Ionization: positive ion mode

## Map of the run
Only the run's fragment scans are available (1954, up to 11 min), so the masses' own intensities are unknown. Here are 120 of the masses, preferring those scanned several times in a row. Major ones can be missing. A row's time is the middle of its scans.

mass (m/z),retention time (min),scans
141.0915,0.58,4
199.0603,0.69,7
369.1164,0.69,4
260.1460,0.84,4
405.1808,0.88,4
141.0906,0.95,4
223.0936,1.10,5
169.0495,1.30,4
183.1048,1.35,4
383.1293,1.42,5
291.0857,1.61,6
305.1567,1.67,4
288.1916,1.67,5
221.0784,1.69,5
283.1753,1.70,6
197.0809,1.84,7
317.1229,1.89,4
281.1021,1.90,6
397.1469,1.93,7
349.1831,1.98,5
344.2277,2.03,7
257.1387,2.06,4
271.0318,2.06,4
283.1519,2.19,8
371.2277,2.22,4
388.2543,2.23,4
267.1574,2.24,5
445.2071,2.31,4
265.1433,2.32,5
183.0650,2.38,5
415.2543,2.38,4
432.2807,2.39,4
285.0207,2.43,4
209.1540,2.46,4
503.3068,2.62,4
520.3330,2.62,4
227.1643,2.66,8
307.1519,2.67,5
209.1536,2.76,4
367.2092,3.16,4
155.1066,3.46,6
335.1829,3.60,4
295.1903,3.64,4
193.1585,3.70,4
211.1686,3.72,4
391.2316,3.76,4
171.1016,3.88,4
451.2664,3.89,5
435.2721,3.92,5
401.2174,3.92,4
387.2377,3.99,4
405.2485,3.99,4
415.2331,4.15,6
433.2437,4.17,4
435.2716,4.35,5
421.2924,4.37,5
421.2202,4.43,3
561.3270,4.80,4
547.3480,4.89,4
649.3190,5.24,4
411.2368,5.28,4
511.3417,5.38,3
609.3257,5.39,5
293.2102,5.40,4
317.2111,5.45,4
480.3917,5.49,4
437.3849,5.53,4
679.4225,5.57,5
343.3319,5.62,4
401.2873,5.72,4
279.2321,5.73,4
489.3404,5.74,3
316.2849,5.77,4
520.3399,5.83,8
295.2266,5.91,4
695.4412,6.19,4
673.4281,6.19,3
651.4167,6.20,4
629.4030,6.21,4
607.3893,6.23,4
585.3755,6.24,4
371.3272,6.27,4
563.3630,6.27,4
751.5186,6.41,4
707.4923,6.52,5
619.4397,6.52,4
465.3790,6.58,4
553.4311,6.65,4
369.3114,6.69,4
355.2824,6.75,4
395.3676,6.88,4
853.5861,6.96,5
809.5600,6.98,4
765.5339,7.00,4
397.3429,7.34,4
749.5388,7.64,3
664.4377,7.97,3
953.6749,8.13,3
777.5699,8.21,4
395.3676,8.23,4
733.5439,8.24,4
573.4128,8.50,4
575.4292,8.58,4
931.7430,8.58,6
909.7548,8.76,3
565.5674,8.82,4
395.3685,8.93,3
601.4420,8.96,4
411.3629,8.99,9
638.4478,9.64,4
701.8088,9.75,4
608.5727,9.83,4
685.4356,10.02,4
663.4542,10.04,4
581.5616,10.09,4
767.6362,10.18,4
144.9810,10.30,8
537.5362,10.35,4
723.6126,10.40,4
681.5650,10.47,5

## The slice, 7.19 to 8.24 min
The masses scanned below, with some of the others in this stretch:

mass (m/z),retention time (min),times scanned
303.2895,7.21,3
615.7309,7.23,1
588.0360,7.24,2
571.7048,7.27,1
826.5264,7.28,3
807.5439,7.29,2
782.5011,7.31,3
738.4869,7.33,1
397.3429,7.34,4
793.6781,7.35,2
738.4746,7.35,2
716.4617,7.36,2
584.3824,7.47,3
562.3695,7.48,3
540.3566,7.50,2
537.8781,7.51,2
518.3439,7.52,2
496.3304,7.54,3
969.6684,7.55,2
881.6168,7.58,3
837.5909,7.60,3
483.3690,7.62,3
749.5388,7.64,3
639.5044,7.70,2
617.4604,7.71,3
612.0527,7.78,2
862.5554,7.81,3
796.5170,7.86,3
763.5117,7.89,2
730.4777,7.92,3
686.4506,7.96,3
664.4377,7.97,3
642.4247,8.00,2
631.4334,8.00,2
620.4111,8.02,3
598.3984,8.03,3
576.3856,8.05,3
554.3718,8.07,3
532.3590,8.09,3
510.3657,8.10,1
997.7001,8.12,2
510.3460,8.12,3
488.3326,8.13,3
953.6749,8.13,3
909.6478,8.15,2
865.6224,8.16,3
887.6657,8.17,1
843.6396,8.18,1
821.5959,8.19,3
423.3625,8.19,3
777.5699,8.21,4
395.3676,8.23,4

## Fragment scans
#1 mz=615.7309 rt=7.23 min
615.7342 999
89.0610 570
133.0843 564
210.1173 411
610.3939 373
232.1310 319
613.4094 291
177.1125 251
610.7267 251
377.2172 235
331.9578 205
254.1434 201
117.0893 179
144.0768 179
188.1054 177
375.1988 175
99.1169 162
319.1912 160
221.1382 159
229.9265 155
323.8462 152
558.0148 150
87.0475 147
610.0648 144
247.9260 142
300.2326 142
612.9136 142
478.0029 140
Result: By mass alone: 144.0768 C5H10N3O2+, 99.1169 C7H15+.

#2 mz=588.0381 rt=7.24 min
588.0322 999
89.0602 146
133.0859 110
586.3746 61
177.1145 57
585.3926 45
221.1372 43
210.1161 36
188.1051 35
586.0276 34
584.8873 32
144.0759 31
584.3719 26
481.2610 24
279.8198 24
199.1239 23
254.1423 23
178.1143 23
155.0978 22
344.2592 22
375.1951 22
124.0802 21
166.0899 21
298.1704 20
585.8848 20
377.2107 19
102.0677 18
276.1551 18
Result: By mass alone: 133.0859 C6H13O3+, 89.0602 C4H9O2+. Commonly read as 133.0859 (polyethylene glycol unit), 89.0602 (polyethylene glycol unit), though other structures fit.

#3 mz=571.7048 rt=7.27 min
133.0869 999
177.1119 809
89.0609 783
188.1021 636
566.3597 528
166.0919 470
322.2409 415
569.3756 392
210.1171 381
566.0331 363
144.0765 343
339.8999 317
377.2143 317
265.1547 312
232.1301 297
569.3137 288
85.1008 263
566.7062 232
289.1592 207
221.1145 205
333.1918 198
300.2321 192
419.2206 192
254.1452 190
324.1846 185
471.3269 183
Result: By mass alone: 144.0765 C5H10N3O2+, 85.1008 C6H13+.

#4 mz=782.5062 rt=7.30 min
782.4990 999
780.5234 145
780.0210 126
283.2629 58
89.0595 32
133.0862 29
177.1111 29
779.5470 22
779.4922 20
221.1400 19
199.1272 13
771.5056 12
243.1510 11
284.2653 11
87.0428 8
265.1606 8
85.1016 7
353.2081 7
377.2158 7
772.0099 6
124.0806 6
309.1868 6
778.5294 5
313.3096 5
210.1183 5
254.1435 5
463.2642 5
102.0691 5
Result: By mass alone: 133.0862 C6H13O3+, 89.0595 C4H9O2+. Commonly read as 133.0862 (polyethylene glycol unit), 89.0595 (polyethylene glycol unit), though other structures fit.

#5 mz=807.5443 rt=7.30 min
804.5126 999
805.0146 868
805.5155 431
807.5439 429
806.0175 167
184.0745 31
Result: Tentative composition C40H80NaO14+. Another ion of the same compound would help confirm this. Some main peaks are unassigned, so the spectrum may be mixed.

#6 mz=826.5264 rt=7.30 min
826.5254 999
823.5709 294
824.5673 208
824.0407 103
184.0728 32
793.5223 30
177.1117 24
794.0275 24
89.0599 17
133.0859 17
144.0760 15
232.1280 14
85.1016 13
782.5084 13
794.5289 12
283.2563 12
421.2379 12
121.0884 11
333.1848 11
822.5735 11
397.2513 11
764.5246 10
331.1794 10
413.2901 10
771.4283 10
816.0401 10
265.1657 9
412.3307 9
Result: By mass alone: 144.0760 C5H10N3O2+, 133.0859 C6H13O3+, 89.0599 C4H9O2+.

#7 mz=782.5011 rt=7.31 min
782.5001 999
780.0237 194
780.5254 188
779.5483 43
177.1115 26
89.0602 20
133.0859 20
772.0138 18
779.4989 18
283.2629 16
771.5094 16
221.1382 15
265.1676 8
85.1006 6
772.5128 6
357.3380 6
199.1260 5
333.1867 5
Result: By mass alone: 133.0859 C6H13O3+, 89.0602 C4H9O2+.

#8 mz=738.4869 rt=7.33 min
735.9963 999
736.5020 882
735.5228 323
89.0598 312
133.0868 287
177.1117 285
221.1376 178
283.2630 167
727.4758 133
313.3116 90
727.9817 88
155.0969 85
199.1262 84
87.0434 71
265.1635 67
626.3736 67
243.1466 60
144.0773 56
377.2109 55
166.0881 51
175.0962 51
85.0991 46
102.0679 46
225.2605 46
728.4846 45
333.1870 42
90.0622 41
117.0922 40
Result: By mass alone: 89.0598 C4H9O2+, 87.0434 C4H7O2+. Commonly read as 89.0598 (polyethylene glycol unit), though other structures fit.

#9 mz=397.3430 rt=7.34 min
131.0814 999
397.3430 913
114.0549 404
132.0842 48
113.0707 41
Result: C23H45N2O3+; most likely C23H44N2O3 as [M+H]+. No structure assigned. Estimated probability 0.79.
Peak assignments: 113.0707 C5H9N2O+ | 114.0549 C5H8NO2+ | 131.0814 C5H11N2O2+ | 397.3430 C23H45N2O3+ precursor
Possible structures for C23H44N2O3 [M+H]+ (probability): CCCCCCCCCCCCCCCCCC(=O)NCCN1CCOC1=O (in silico), p=0.16 | not listed, p=0.84

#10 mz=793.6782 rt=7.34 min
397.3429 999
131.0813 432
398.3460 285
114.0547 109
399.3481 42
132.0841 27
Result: Comes out with scan 9, and together they fit one molecule, C23H44N2O3, as [M+H]+ there and [2M+H]+ here. The ion is then C46H89N4O6+.
Peak assignments: 114.0547 C5H8NO2+ | 131.0813 C5H11N2O2+ | 397.3429 C23H45N2O3+

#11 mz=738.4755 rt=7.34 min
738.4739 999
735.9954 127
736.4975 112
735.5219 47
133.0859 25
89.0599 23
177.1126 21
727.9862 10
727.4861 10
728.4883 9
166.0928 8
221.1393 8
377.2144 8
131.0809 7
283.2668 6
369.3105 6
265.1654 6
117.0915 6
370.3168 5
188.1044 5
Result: By mass alone: 133.0859 C6H13O3+, 131.0809 C5H11N2O2+, 89.0599 C4H9O2+. Commonly read as 133.0859 (polyethylene glycol unit), 89.0599 (polyethylene glycol unit), though other structures fit.

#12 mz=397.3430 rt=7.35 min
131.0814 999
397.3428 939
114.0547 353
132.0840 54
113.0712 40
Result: C23H45N2O3+; most likely C23H44N2O3 as [M+H]+. No structure assigned. Estimated probability 0.79.
Peak assignments: 113.0712 C5H9N2O+ | 114.0547 C5H8NO2+ | 131.0814 C5H11N2O2+ | 397.3428 C23H45N2O3+ precursor
Possible structures for C23H44N2O3 [M+H]+ (probability): CCCCCCCCCCCCCCCCCC(=O)NCCN1CCOC1=O (in silico), p=0.16 | not listed, p=0.84

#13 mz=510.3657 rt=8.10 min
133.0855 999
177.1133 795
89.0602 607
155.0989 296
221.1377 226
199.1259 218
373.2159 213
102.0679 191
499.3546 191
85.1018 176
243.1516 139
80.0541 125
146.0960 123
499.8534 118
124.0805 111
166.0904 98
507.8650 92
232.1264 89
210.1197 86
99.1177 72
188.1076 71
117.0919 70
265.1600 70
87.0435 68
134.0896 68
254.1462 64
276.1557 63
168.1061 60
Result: By mass alone: 146.0960 C10H12N+, 89.0602 C4H9O2+, 87.0435 C4H7O2+, 85.1018 C6H13+. Commonly read as 89.0602 (polyethylene glycol unit), though other structures fit.

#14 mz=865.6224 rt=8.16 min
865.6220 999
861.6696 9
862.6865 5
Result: Tentative composition C44H90NaO14+. Another ion of the same compound would help confirm this.

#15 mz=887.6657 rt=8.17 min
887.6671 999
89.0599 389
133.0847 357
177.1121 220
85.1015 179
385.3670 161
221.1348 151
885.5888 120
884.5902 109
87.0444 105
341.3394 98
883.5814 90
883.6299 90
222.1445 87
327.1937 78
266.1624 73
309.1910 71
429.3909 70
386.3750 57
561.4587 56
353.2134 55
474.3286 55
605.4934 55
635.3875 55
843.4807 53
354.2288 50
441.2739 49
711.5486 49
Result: Tentative composition C46H95O15+. Another ion of the same compound would help confirm this.

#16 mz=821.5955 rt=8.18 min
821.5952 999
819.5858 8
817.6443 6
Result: Tentative composition C42H86NaO13+. Another ion of the same compound would help confirm this.

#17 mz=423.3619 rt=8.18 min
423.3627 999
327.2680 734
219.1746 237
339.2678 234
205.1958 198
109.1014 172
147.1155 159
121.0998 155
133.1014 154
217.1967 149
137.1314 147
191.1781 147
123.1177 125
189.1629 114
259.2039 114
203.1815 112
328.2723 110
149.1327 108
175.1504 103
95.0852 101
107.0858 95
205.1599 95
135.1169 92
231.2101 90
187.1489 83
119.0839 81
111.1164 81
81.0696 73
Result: C30H47O+; most likely C30H46O as [M+H]+. No structure assigned. Estimated probability 0.84.
Peak assignments: 81.0696 C6H9+ | 95.0852 C7H11+ | 107.0858 C8H11+ | 109.1014 C8H13+ | 111.1164 C8H15+ | 123.1177 C9H15+ | 133.1014 C10H13+ | 135.1169 C10H15+ | 149.1327 C11H17+ | 187.1489 C14H19+ | 189.1629 C14H21+ | 205.1958 C15H25+ | 219.1746 C15H23O+ | 231.2101 C17H27+ | 327.2680 C23H35O+ loss of C7H12 | 339.2678 C24H35O+ loss of C6H12 | 423.3627 C30H47O+ precursor

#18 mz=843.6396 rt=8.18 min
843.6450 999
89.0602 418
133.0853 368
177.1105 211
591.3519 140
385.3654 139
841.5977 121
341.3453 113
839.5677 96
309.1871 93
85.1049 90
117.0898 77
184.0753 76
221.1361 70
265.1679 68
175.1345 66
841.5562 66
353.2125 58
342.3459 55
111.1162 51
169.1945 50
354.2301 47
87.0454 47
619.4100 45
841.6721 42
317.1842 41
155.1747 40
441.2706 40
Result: Tentative composition C44H91O14+. A better scan would help confirm this.

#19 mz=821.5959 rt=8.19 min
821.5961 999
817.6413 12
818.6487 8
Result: Tentative composition C42H86NaO13+. Another ion of the same compound would help confirm this.

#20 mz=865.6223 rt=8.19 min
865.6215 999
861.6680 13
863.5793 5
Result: Tentative composition C44H90NaO14+. Another ion of the same compound would help confirm this.

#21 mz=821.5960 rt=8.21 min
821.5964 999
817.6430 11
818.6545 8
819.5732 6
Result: Tentative composition C42H86NaO13+. Another ion of the same compound would help confirm this.

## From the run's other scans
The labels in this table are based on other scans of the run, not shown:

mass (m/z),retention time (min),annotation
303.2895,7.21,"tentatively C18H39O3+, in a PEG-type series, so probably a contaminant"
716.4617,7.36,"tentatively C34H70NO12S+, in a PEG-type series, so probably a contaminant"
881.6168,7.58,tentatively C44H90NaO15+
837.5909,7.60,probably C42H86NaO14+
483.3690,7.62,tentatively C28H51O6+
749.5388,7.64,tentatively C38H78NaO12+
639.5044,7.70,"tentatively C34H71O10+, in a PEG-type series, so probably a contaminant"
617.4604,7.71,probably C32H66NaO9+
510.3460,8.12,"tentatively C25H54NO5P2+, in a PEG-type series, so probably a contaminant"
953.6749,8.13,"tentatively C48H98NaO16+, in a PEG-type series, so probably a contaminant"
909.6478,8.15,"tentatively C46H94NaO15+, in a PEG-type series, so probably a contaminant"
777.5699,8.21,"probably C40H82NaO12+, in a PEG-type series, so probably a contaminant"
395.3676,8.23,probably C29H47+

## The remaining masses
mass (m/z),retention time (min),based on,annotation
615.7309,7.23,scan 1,not assigned
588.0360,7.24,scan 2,not assigned
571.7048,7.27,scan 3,not assigned
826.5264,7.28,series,"likely an ethoxylated polymer, one of a series with steps of C2H4O"
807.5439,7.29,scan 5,tentatively C40H80NaO14+ (the spectrum may be mixed)
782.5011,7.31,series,"likely an ethoxylated polymer, one of a series with steps of C2H4O"
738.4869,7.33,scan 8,not assigned
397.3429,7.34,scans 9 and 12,probably C23H44N2O3 [M+H]+
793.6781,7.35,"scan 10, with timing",probably [2M+H]+ of the molecule that gives 397.3429 (C23H44N2O3)
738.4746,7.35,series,"likely an ethoxylated polymer, one of a series with steps of C2H4O"
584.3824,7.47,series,"likely an ethoxylated polymer, one of a series with steps of C2H4O"
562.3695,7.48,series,"likely an ethoxylated polymer, one of a series with steps of C2H4O"
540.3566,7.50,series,"likely an ethoxylated polymer, one of a series with steps of C2H4O"
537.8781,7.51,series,"likely an ethoxylated polymer, one of a series with steps of C2H4O"
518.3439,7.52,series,"likely an ethoxylated polymer, one of a series with steps of C2H4O"
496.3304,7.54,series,"likely an ethoxylated polymer, one of a series with steps of C2H4O"
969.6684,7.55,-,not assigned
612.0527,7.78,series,"likely an ethoxylated polymer, one of a series with steps of C2H4O"
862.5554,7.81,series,"likely an ethoxylated polymer, one of a series with steps of C2H4O"
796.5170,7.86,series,"likely an ethoxylated polymer, one of a series with steps of C2H4O"
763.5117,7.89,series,"likely an ethoxylated polymer, one of a series with steps of C2H4O"
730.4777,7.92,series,"likely an ethoxylated polymer, one of a series with steps of C2H4O"
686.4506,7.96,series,"likely an ethoxylated polymer, one of a series with steps of C2H4O"
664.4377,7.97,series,"likely an ethoxylated polymer, one of a series with steps of C2H4O"
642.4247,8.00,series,"likely an ethoxylated polymer, one of a series with steps of C2H4O"
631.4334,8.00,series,"likely an ethoxylated polymer, one of a series with steps of C2H4O"
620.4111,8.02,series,"likely an ethoxylated polymer, one of a series with steps of C2H4O"
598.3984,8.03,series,"likely an ethoxylated polymer, one of a series with steps of C2H4O"
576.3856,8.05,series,"likely an ethoxylated polymer, one of a series with steps of C2H4O"
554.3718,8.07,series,"likely an ethoxylated polymer, one of a series with steps of C2H4O"
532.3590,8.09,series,"likely an ethoxylated polymer, one of a series with steps of C2H4O"
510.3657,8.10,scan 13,not assigned
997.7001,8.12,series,"likely an ethoxylated polymer, one of a series with steps of C2H4O"
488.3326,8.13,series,"likely an ethoxylated polymer, one of a series with steps of C2H4O"
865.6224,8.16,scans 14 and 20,"tentatively C44H90NaO14+, in a PEG-type series, so probably a contaminant"
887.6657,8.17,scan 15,tentatively C46H95O15+
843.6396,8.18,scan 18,tentatively C44H91O14+
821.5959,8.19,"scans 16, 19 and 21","tentatively C42H86NaO13+, in a PEG-type series, so probably a contaminant"
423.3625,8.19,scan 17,probably C30H46O [M+H]+

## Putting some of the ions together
- At 7.34 min, 2 masses probably come from one molecule, C23H44N2O3: 397.3429 [M+H]+ and 793.6781 [2M+H]+.